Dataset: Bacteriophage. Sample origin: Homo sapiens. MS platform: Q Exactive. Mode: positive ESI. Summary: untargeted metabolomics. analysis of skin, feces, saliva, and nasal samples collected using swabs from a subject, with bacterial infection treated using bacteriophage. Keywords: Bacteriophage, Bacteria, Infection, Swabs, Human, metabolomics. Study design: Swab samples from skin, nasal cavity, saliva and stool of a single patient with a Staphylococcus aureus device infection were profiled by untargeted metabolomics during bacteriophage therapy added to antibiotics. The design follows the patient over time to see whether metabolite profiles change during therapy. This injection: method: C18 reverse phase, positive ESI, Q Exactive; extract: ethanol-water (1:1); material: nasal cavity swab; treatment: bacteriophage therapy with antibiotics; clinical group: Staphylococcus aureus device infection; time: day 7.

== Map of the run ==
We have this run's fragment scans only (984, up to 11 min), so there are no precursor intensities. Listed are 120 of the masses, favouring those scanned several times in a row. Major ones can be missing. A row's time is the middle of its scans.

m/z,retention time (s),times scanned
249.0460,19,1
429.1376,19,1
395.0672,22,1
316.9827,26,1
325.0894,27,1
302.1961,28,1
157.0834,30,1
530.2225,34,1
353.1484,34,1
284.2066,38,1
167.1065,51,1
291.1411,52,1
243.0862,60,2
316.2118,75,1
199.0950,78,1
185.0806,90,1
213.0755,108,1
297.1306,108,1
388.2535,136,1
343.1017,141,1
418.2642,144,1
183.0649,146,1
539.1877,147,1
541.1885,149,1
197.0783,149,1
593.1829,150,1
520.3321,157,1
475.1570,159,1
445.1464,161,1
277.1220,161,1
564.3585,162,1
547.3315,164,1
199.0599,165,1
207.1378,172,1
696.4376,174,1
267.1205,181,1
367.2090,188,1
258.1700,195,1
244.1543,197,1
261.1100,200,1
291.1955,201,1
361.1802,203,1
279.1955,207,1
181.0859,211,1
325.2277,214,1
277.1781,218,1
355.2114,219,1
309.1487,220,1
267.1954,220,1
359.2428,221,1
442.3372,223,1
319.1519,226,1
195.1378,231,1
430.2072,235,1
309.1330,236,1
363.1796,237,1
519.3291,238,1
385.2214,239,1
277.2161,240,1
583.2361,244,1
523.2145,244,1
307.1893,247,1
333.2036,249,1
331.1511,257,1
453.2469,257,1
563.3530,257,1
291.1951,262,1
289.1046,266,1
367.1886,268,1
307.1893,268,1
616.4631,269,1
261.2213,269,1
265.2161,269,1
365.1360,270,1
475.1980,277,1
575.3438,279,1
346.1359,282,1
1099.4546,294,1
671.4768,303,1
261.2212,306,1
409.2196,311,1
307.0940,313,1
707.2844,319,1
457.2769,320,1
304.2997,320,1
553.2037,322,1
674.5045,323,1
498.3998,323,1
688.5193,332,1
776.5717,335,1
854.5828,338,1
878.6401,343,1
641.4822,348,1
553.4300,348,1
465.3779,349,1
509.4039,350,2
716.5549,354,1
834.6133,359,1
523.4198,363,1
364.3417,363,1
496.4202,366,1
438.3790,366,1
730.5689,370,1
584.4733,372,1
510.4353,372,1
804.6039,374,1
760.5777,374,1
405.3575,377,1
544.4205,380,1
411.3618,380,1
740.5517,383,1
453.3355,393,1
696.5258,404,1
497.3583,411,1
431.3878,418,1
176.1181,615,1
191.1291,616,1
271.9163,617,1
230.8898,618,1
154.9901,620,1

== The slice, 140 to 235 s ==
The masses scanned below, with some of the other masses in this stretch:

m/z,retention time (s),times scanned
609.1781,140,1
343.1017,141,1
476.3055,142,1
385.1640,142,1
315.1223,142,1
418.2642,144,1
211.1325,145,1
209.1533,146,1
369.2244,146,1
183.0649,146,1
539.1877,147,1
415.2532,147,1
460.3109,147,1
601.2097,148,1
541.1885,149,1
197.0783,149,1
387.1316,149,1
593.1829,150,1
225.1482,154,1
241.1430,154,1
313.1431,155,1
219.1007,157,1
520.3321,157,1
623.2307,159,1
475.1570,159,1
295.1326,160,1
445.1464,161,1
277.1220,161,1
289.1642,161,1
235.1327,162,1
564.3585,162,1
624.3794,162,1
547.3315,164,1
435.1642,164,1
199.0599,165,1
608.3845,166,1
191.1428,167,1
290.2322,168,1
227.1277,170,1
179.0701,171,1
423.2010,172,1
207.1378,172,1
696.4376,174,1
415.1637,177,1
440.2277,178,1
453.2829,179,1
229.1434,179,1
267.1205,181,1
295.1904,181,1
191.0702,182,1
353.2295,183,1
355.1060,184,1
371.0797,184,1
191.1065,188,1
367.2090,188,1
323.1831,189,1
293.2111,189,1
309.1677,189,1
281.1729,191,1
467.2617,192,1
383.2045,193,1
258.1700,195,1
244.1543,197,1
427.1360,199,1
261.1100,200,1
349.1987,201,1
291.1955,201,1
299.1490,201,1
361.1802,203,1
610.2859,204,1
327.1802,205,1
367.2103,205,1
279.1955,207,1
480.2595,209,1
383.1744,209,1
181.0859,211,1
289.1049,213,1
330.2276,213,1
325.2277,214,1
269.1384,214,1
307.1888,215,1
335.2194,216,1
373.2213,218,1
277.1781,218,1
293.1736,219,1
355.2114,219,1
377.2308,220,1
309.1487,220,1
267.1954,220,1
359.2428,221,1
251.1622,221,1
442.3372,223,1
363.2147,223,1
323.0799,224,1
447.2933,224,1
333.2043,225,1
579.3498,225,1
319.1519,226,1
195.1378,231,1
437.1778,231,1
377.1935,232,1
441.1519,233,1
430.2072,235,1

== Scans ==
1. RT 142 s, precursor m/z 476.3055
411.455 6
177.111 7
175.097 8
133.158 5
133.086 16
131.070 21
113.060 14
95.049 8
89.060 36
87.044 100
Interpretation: [M+NH4]+ of C20H42O11, probably decaethylene glycol, OCCOCCOCCOCCOCCOCCOCCOCCOCCOCCO. (p = 0.72). Class: Organooxygen compounds.
Possible structures for C20H42O11 [M+NH4]+ (probability): 72% decaethylene glycol, OCCOCCOCCOCCOCCOCCOCCOCCOCCOCCO; 3% COC(COCCOCCOCCOCCOCCOCCOCCOCCO)OC; 25% other
Annotated peaks: 87.044: C4H7O2+; 89.060: C4H9O2+ (piece *CCOCCO); 95.049: C6H7O+; 113.060: C6H9O2+; 131.070: C6H11O3+; 133.086: C6H13O3+ (piece *CCOCCOCCO); 175.097: C8H15O4+; 177.111: C8H17O4+ (piece *CCOCCOCCOCCO)

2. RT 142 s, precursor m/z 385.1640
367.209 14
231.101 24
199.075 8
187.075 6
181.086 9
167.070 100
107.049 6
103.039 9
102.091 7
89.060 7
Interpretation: C22H25O6+; most likely C22H24O6 as [M+H]+. No structure assigned. (p = 0.74).
Annotated peaks: 103.039: C4H7O3+; 107.049: C7H7O+; 167.070: C9H11O3+; 181.086: C10H13O3+; 187.075: C12H11O2+ (C10H14O4 lost); 199.075: C13H11O2+ (C9H14O4 lost); 231.101: C14H15O3+ (C8H10O3 lost)

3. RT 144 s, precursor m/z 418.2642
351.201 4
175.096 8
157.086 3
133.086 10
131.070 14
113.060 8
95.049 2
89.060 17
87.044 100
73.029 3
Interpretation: [M+NH4]+ of C17H36O10; a weak lead is COC(O)COCCOCCOCCOCCOCCOCCOCCO or something close to it. (p = 0.51).
Possible structures for C17H36O10 [M+NH4]+ (probability): 17% COC(O)COCCOCCOCCOCCOCCOCCOCCO; 83% other
Annotated peaks: 87.044: C4H7O2+; 89.060: C4H9O2+; 113.060: C6H9O2+; 131.070: C6H11O3+; 133.086: C6H13O3+; 175.096: C8H15O4+; 351.201: C16H31O8+

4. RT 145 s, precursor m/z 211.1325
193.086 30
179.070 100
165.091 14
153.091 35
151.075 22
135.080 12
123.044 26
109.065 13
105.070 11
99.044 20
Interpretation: C12H19O3+; most likely C12H18O3 as [M+H]+. No structure assigned. (p = 0.89).
Annotated peaks: 99.044: C5H7O2+ (C7H12O lost); 105.070: C8H9+ (C4H10O3 lost); 109.065: C7H9O+ (C5H10O2 lost); 123.044: C7H7O2+ (C5H12O lost); 135.080: C9H11O+ (C3H8O2 lost); 151.075: C9H11O2+ (C3H8O lost); 153.091: C9H13O2+ (C3H6O lost); 165.091: C10H13O2+ (C2H6O lost)

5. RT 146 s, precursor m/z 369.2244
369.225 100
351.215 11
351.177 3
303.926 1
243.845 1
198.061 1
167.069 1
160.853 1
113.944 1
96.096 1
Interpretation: Composition C18H34NaO6+; not identified further. A better scan would help confirm this. (p = 0.94).
Annotated peaks: 351.215: C18H32NaO5+ (H2O lost); 369.225: precursor

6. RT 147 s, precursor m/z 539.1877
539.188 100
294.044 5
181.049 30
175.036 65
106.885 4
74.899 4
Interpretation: Tentative composition C27H32NaO10+. A better scan would help confirm this. (p = 0.74).
Possible structures for C27H32O10 [M+Na]+ (probability): 15% COc1cc(C(O)C(CO)Oc2ccc(C(O)C(CO)c3ccc(O)c(OC)c3)cc2OC)ccc1O; 85% other
Annotated peaks: 175.036: C8H8NaO3+; 181.049: C9H9O4+; 539.188: precursor

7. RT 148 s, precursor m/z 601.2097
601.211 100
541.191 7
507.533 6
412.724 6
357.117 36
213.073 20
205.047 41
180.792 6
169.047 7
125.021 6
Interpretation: Tentative composition C25H38NaO15+. (p = 0.66).
Annotated peaks: 125.021: C4H6NaO3+; 169.047: C6H10NaO4+; 205.047: C9H10NaO4+; 213.073: C8H14NaO5+; 357.117: C16H21O9+; 601.211: precursor

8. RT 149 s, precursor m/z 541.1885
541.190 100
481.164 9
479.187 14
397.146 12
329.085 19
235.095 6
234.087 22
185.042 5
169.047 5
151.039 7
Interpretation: C23H34NaO13+; most likely C23H34O13 as [M+Na]+. No structure assigned. (p = 0.97).
Possible structures for C23H34O13 [M+Na]+ (probability): 21% COc1cc(CCCO)cc(OC)c1OC1OC(COC(=O)CC(C)(O)CC(=O)O)C(O)C(O)C1O (in silico); 79% other
Annotated peaks: 151.039: C8H7O3+; 169.047: C6H10NaO4+; 185.042: C6H10NaO5+; 235.095: C11H16NaO4+; 329.085: C12H18NaO9+; 397.146: C17H26NaO9+ (C6H8O4 lost); 541.190: precursor

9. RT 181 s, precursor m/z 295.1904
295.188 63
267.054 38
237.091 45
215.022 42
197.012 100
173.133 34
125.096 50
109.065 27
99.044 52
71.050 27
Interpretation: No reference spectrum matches. Formula: undetermined. Small ions: 173.133 C13H17+, 125.096 C8H13O+, 109.065 C7H9O+, 99.044 C5H7O2+, 71.050 C4H7O+.

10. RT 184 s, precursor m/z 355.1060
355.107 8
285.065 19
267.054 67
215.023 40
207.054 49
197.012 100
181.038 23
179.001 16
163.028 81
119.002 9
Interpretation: Likely metal adduct ion. (p = 0.88)

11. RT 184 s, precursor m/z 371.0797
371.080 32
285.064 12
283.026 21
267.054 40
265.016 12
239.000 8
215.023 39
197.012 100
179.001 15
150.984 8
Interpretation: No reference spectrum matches. Candidate ion formulas, none certain: C16H19O8S+, score 0.24.

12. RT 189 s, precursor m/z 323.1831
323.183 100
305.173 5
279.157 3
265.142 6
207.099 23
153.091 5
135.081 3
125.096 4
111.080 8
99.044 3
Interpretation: Tentative composition C16H28NaO5+. Another ion of the same compound would help confirm this. (p = 0.65).
Annotated peaks: 99.044: C5H7O2+; 111.080: C7H11O+; 125.096: C8H13O+ (C8H15NaO4 lost); 135.081: C9H11O+; 153.091: C9H13O2+ (C7H15NaO3 lost); 207.099: C10H16NaO3+ (C6H12O2 lost); 265.142: C13H22NaO4+ (C3H6O lost); 279.157: C14H24NaO4+ (C2H4O lost); 305.173: C16H26NaO4+ (H2O lost); 323.183: precursor

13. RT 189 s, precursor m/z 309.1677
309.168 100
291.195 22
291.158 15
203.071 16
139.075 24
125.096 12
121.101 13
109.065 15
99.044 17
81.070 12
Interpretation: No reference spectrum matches. Formula: undetermined. Neutral losses: H2O to 291.158. Small ions: 125.096 C8H13O+, 121.101 C9H13+, 109.065 C7H9O+, 99.044 C5H7O2+, 81.070 C6H9+.

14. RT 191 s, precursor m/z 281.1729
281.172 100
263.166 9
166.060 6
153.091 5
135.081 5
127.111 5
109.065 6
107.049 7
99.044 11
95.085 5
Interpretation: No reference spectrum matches. Formula: undetermined. Small ions: 127.111 C8H15O+, 109.065 C7H9O+, 107.049 C7H7O+, 99.044 C5H7O2+, 95.085 C7H11+.

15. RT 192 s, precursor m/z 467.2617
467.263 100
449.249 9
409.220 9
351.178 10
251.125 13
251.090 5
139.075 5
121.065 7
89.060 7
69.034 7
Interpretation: Tentative composition C23H40NaO8+. (p = 0.61).
Annotated peaks: 69.034: C4H5O+; 89.060: C4H9O2+; 121.065: C8H9O+; 139.075: C8H11O2+; 251.090: C11H16NaO5+; 251.125: C12H20NaO4+; 351.178: C17H28NaO6+ (C6H12O2 lost); 409.220: C20H34NaO7+ (C3H6O lost); 467.263: precursor

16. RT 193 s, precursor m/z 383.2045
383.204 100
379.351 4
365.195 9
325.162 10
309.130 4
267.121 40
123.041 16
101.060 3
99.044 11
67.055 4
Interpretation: Tentative composition C18H32NaO7+. A better scan would help confirm this. (p = 0.78).
Possible structures for C18H32O7 [M+Na]+ (probability): 40% Tributyl citrate, CCCCOC(=O)CC(O)(CC(=O)OCCCC)C(=O)OCCCC; 60% other
Annotated peaks: 67.055: C5H7+; 99.044: C5H7O2+; 101.060: C5H9O2+; 123.041: C5H8NaO2+; 267.121: C12H20NaO5+ (C6H12O2 lost); 309.130: C14H22NaO6+ (C4H10O lost); 325.162: C15H26NaO6+ (C3H6O lost); 383.204: precursor

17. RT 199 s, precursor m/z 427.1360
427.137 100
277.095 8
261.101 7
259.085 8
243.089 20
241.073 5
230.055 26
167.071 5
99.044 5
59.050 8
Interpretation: Tentative composition C21H24NaO8+. A better scan would help confirm this. (p = 0.77).
Possible structures for C21H24O8 [M+Na]+ (probability): 12% armaosigenin, COc1cc(C(O)C(CO)Oc2c(OC)cc(C=CC=O)cc2OC)ccc1O; 88% other
Annotated peaks: 59.050: C3H7O+; 99.044: C5H7O2+; 167.071: C9H11O3+; 230.055: C11H11NaO4+•; 427.137: precursor

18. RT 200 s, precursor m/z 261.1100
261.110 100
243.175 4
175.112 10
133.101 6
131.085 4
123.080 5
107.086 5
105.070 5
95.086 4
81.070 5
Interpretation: C13H18NaO4+; most likely C13H18O4 as [M+Na]+. No structure assigned. A better scan would help confirm this. (p = 0.76).
Annotated peaks: 81.070: C6H9+ (C7H9NaO4 lost); 95.086: C7H11+ (C6H7NaO4 lost); 105.070: C8H9+ (C5H9NaO4 lost); 107.086: C8H11+ (C5H7NaO4 lost); 123.080: C8H11O+ (C5H7NaO3 lost); 131.085: C10H11+ (C3H7NaO4 lost); 133.101: C10H13+ (C3H5NaO4 lost); 175.112: C12H15O+ (CH3NaO3 lost); 261.110: precursor

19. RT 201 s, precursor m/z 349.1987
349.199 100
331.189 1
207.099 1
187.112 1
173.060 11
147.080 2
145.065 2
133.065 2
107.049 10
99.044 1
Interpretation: Tentative composition C18H30NaO5+. The call may need more than this one scan. (p = 0.75).
Annotated peaks: 99.044: C5H7O2+; 107.049: C7H7O+; 133.065: C9H9O+; 145.065: C10H9O+; 147.080: C10H11O+; 173.060: C11H9O2+; 187.112: C13H15O+; 207.099: C10H16NaO3+ (C8H14O2 lost); 331.189: C18H28NaO4+ (H2O lost); 349.199: precursor

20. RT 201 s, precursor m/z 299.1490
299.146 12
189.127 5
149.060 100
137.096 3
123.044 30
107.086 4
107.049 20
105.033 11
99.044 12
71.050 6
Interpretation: Tentatively 2-[2-[2-(2-hydroxyethoxy)ethoxy]ethoxy]ethyl benzoate, O=C(OCCOCCOCCOCCO)c1ccccc1 (C15H22O6, [M+H]+). (p = 0.64).
Possible structures for C15H22O6 [M+H]+ (probability): 64% 2-[2-[2-(2-hydroxyethoxy)ethoxy]ethoxy]ethyl benzoate, O=C(OCCOCCOCCOCCO)c1ccccc1; 36% other
Annotated peaks: 71.050: C4H7O+; 99.044: C5H7O2+; 105.033: C7H5O+ (C8H18O5 lost); 107.049: C7H7O+ (C8H16O5 lost); 107.086: C8H11+ (C7H12O6 lost); 123.044: C7H7O2+ (C8H16O4 lost); 149.060: C9H9O2+ (C6H14O4 lost); 189.127: C13H17O+ (C2H6O5 lost); 299.146: precursor

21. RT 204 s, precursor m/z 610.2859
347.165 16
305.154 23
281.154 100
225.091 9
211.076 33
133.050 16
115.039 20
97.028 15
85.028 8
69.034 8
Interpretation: [M+NH4]+ of C30H40O12; a weak lead is Aceroside III, OCC1(O)COC(OCC2OC(OC3CCCCc4ccc(O)c(c4)Oc4ccc(cc4)CC3)C(O)C(O)C2O)C1O or something close to it. (p = 0.52).
Possible structures for C30H40O12 [M+NH4]+ (probability): 34% Aceroside III, OCC1(O)COC(OCC2OC(OC3CCCCc4ccc(O)c(c4)Oc4ccc(cc4)CC3)C(O)C(O)C2O)C1O; 13% OCC1(O)COC(OCC2OC(OC3CCCCc4ccc(O)c(c4)Oc4cccc(c4)CC3)C(O)C(O)C2O)C1O; 53% other
Annotated peaks: 69.034: C4H5O+; 85.028: C4H5O2+; 97.028: C5H5O2+; 115.039: C5H7O3+; 133.050: C5H9O4+; 211.076: C14H11O2+; 225.091: C15H13O2+; 281.154: C19H21O2+; 305.154: C21H21O2+

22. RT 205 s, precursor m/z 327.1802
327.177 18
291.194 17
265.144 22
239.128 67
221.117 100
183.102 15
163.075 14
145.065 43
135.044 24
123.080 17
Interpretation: C17H27O6+; most likely C17H26O6 as [M+H]+. No structure assigned. (p = 0.80).
Annotated peaks: 123.080: C8H11O+; 135.044: C8H7O2+ (C9H20O4 lost); 145.065: C10H9O+; 163.075: C10H11O2+ (C7H16O4 lost); 183.102: C10H15O3+ (C7H12O3 lost); 221.117: C13H17O3+ (C4H10O3 lost); 239.128: C13H19O4+ (C4H8O2 lost); 265.144: C15H21O4+ (C2H6O2 lost); 327.177: precursor

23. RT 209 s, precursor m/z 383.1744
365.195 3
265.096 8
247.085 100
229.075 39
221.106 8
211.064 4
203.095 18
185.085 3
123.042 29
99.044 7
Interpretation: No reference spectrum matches. Candidate ion formulas, none certain: C21H29NaO3P+, score 0.13; C17H27N4O4S+, score 0.11. Small ions: 99.044 C5H7O2+.

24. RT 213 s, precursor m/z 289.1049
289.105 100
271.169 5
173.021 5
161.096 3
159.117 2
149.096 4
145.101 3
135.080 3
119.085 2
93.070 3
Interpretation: C14H18NaO5+; most likely C14H18O5 as [M+Na]+. No structure assigned. (p = 0.75).
Annotated peaks: 93.070: C7H9+ (C7H9NaO5 lost); 119.085: C9H11+ (C5H7NaO5 lost); 135.080: C9H11O+ (C5H7NaO4 lost); 145.101: C11H13+ (C3H5NaO5 lost); 149.096: C10H13O+ (C4H5NaO4 lost); 159.117: C12H15+ (C2H3NaO5 lost); 161.096: C11H13O+ (C3H5NaO4 lost); 173.021: C8H6NaO3+ (C6H12O2 lost); 289.105: precursor

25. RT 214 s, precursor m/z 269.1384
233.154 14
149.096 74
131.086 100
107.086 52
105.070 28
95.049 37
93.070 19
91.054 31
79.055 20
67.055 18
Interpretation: C14H21O5+; most likely C14H20O5 as [M+H]+. No structure assigned. (p = 0.85).
Annotated peaks: 67.055: C5H7+; 79.055: C6H7+ (C8H14O5 lost); 91.054: C7H7+ (C7H14O5 lost); 93.070: C7H9+ (C7H12O5 lost); 95.049: C6H7O+ (C8H14O4 lost); 105.070: C8H9+ (C6H12O5 lost); 107.086: C8H11+ (C6H10O5 lost); 131.086: C10H11+ (C4H10O5 lost); 149.096: C10H13O+ (C4H8O4 lost)

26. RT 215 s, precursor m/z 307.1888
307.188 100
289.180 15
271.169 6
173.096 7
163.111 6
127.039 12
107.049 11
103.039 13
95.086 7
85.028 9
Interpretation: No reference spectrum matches. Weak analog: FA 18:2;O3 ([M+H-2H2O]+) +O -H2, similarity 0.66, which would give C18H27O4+. Formula: undetermined. Small ions: 127.039 C6H7O3+, 107.049 C7H7O+, 103.039 C4H7O3+, 95.086 C7H11+, 85.028 C4H5O2+.

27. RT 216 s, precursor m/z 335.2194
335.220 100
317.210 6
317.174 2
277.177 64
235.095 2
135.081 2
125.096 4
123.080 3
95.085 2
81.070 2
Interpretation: C18H32NaO4+; most likely C18H32O4 as [M+Na]+. No structure assigned. A better scan would help confirm this. (p = 0.91).
Annotated peaks: 123.080: C8H11O+; 125.096: C8H13O+; 277.177: C15H26NaO3+ (C3H6O lost); 335.220: precursor

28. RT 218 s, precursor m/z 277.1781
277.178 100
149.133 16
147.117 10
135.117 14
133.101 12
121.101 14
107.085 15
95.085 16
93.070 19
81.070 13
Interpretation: Tentative composition C15H26NaO3+. A better scan would help confirm this. (p = 0.80).
Annotated peaks: 81.070: C6H9+ (C9H17NaO3 lost); 93.070: C7H9+ (C8H17NaO3 lost); 95.085: C7H11+ (C8H15NaO3 lost); 107.085: C8H11+ (C7H15NaO3 lost); 121.101: C9H13+ (C6H13NaO3 lost); 133.101: C10H13+; 135.117: C10H15+ (C5H11NaO3 lost); 147.117: C11H15+; 149.133: C11H17+ (C4H9NaO3 lost); 277.178: precursor

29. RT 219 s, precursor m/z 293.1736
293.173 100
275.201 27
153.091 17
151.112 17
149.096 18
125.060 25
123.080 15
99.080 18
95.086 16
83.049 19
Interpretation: Composition C17H25O4+; not identified further. A better scan would help confirm this. (p = 0.97).
Annotated peaks: 83.049: C5H7O+; 95.086: C7H11+ (C10H14O4 lost); 99.080: C6H11O+ (C11H14O3 lost); 123.080: C8H11O+ (C9H14O3 lost); 125.060: C7H9O2+ (C10H16O2 lost); 149.096: C10H13O+ (C7H12O3 lost); 151.112: C10H15O+ (C7H10O3 lost); 153.091: C9H13O2+ (C8H12O2 lost); 293.173: precursor

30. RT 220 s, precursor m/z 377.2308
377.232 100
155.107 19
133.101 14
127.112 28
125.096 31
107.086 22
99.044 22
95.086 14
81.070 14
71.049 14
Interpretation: Tentative composition C22H33O5+. (p = 0.84).
Annotated peaks: 71.049: C4H7O+; 81.070: C6H9+; 95.086: C7H11+; 99.044: C5H7O2+; 107.086: C8H11+; 125.096: C8H13O+; 127.112: C8H15O+; 133.101: C10H13+; 155.107: C9H15O2+; 377.232: precursor

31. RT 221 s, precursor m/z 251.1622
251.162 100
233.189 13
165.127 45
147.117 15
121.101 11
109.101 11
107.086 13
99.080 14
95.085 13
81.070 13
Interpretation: Tentative composition C13H24NaO3+. A better scan would help confirm this. (p = 0.80).
Annotated peaks: 81.070: C6H9+ (C7H15NaO3 lost); 95.085: C7H11+ (C6H13NaO3 lost); 99.080: C6H11O+ (C7H13NaO2 lost); 107.086: C8H11+; 109.101: C8H13+ (C5H11NaO3 lost); 121.101: C9H13+; 147.117: C11H15+; 165.127: C11H17O+; 251.162: precursor

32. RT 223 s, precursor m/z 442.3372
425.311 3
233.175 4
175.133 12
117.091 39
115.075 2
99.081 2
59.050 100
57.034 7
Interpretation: [M+NH4]+ of C21H44O8, probably PPG (7), CC(O)COC(C)COC(C)COC(C)COC(C)COC(C)COC(C)CO. (p = 0.86).
Possible structures for C21H44O8 [M+NH4]+ (probability): 86% PPG (7), CC(O)COC(C)COC(C)COC(C)COC(C)COC(C)COC(C)CO; 3% CC(O)COCC(C)OCC(C)OCC(C)OCC(C)OCC(C)OCC(C)O; 11% other
Annotated peaks: 57.034: C3H5O+; 59.050: C3H7O+; 117.091: C6H13O2+; 175.133: C9H19O3+; 233.175: C12H25O4+

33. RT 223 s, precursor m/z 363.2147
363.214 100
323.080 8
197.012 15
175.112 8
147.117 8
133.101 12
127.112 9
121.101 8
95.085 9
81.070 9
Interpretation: Tentative composition C21H31O5+. A better scan would help confirm this. (p = 0.66).
Annotated peaks: 81.070: C6H9+; 95.085: C7H11+; 121.101: C9H13+; 127.112: C8H15O+; 133.101: C10H13+; 147.117: C11H15+; 175.112: C12H15O+ (C9H16O4 lost); 363.214: precursor

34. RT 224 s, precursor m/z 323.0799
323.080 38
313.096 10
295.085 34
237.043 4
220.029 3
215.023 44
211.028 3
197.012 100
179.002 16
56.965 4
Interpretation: Likely metal adduct ion. (p = 0.71)

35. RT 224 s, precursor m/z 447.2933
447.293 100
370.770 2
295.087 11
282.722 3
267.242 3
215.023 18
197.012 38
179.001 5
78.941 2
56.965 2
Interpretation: Comes out with scan 32, and the two masses fit one molecule, C21H44O8, as [M+NH4]+ there and [M+Na]+ here. The ion is then C21H44NaO8+.

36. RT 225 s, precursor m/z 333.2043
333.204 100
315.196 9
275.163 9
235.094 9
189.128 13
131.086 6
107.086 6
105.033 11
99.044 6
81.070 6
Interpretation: Tentative composition C20H29O4+. A better scan would help confirm this. (p = 0.80).
Annotated peaks: 81.070: C6H9+; 99.044: C5H7O2+; 105.033: C7H5O+; 107.086: C8H11+; 131.086: C10H11+; 189.128: C13H17O+ (C7H12O3 lost); 315.196: C20H27O3+ (H2O lost); 333.204: precursor

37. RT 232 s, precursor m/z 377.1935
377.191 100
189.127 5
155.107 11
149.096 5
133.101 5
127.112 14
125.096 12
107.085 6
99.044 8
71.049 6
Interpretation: Tentative composition C19H30NaO6+. Another ion of the same compound would help confirm this. (p = 0.86).
Annotated peaks: 71.049: C4H7O+; 99.044: C5H7O2+; 107.085: C8H11+; 125.096: C8H13O+; 127.112: C8H15O+; 133.101: C10H13+; 149.096: C10H13O+; 155.107: C9H15O2+; 189.127: C13H17O+ (C6H13NaO5 lost); 377.191: precursor

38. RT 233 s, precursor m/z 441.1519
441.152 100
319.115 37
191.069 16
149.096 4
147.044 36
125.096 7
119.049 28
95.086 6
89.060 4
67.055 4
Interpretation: C22H26NaO8+; most likely C22H26O8 as [M+Na]+. No structure assigned. (p = 0.81).
Annotated peaks: 67.055: C5H7+; 89.060: C4H9O2+; 95.086: C7H11+; 119.049: C8H7O+; 125.096: C8H13O+; 147.044: C9H7O2+; 149.096: C10H13O+; 191.069: C11H11O3+; 319.115: C15H20NaO6+ (C7H6O2 lost); 441.152: precursor

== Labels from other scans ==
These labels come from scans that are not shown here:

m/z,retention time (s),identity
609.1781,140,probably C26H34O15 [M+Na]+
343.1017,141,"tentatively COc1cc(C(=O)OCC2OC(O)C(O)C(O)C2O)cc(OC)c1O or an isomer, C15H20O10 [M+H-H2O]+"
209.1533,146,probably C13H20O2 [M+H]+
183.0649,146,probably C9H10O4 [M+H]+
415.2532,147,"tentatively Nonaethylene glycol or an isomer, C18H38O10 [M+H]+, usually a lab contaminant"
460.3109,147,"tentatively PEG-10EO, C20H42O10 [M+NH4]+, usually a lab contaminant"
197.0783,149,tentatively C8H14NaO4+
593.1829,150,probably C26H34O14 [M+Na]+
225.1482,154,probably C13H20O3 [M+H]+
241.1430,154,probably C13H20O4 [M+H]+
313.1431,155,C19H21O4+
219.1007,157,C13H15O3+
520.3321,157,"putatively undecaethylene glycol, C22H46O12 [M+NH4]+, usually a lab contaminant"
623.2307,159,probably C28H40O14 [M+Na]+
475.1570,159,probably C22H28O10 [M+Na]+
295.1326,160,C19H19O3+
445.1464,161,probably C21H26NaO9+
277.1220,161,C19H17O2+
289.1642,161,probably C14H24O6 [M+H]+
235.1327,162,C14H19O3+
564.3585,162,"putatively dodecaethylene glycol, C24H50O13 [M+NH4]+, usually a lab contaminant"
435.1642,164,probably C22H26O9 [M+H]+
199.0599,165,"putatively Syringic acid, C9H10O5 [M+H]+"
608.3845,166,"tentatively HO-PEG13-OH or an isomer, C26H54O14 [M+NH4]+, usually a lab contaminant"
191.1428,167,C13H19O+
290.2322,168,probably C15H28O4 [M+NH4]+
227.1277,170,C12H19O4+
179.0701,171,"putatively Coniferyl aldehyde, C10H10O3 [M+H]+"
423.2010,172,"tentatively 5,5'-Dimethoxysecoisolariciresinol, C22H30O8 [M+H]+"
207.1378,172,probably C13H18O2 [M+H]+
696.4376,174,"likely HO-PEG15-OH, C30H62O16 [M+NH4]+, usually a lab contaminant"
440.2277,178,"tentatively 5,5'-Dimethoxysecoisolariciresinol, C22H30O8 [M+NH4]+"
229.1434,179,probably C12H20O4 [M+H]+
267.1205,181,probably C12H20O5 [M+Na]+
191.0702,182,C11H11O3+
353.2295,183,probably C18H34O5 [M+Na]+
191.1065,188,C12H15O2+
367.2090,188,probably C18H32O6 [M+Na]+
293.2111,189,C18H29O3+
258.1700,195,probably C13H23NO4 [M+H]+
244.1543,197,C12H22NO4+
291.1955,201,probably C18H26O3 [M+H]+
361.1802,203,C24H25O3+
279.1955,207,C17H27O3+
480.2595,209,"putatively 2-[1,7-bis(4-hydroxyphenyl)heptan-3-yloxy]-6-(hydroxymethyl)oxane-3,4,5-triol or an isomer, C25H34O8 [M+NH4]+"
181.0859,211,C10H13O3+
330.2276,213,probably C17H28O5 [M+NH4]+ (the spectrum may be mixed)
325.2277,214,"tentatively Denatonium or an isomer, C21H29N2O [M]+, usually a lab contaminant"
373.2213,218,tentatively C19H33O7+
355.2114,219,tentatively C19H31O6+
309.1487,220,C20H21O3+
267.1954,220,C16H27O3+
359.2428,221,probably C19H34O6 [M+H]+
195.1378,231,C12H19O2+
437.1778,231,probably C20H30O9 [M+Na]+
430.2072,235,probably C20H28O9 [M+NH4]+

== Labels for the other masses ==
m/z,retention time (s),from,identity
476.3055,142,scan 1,"likely decaethylene glycol, C20H42O11 [M+NH4]+, usually a lab contaminant"
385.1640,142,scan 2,probably C22H24O6 [M+H]+
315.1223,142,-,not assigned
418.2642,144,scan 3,"tentatively COC(O)COCCOCCOCCOCCOCCOCCOCCO or an isomer, C17H36O10 [M+NH4]+, usually a lab contaminant"
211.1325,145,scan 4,probably C12H18O3 [M+H]+
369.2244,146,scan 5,probably C18H34NaO6+
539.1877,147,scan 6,tentatively C27H32NaO10+
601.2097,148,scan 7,tentatively C25H38NaO15+
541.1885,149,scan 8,probably C23H34O13 [M+Na]+
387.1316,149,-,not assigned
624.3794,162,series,"probably a PEG-type polymer or detergent, in a series with steps of C2H4O"
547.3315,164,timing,"probably [M+H]+ of the molecule that gives 564.3585 (putatively dodecaethylene glycol), usually a lab contaminant"
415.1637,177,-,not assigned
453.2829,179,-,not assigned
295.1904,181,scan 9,not assigned
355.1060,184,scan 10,probably a metal adduct ion
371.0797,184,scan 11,not assigned
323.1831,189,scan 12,tentatively C16H28NaO5+
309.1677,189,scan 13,not assigned
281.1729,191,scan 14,not assigned
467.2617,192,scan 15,tentatively C23H40NaO8+
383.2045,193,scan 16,tentatively C18H32NaO7+
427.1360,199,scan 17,tentatively C21H24NaO8+
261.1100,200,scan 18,probably C13H18O4 [M+Na]+
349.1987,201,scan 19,tentatively C18H30NaO5+
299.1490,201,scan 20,"tentatively 2-[2-[2-(2-hydroxyethoxy)ethoxy]ethoxy]ethyl benzoate, C15H22O6 [M+H]+, usually a lab contaminant"
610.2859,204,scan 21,"tentatively Aceroside III or an isomer, C30H40O12 [M+NH4]+"
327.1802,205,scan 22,probably C17H26O6 [M+H]+
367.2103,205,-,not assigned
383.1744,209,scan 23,not assigned
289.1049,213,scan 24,probably C14H18O5 [M+Na]+
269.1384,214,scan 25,probably C14H20O5 [M+H]+
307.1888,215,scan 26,not assigned
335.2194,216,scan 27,probably C18H32O4 [M+Na]+
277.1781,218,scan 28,tentatively C15H26NaO3+
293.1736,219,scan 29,probably C17H25O4+
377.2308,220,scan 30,tentatively C22H33O5+
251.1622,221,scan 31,tentatively C13H24NaO3+
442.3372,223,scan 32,"likely PPG (7), C21H44O8 [M+NH4]+, usually a lab contaminant"
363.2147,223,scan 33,tentatively C21H31O5+
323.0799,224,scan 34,probably a metal adduct ion
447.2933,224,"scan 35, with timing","probably [M+Na]+ of the molecule that gives 442.3372 (likely PPG (7)), usually a lab contaminant"
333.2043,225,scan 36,tentatively C20H29O4+
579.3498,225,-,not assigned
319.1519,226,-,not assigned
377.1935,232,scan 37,tentatively C19H30NaO6+
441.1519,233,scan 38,probably C22H26O8 [M+Na]+

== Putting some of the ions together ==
- At 162 s, 2 masses probably come from one molecule, putatively dodecaethylene glycol (C24H50O13), usually a lab contaminant: 564.3585 [M+NH4]+ and 547.3315 [M+H]+.
- At 223 s, 2 masses probably come from one molecule, likely PPG (7) (C21H44O8), usually a lab contaminant: 442.3372 [M+NH4]+ and 447.2933 [M+Na]+.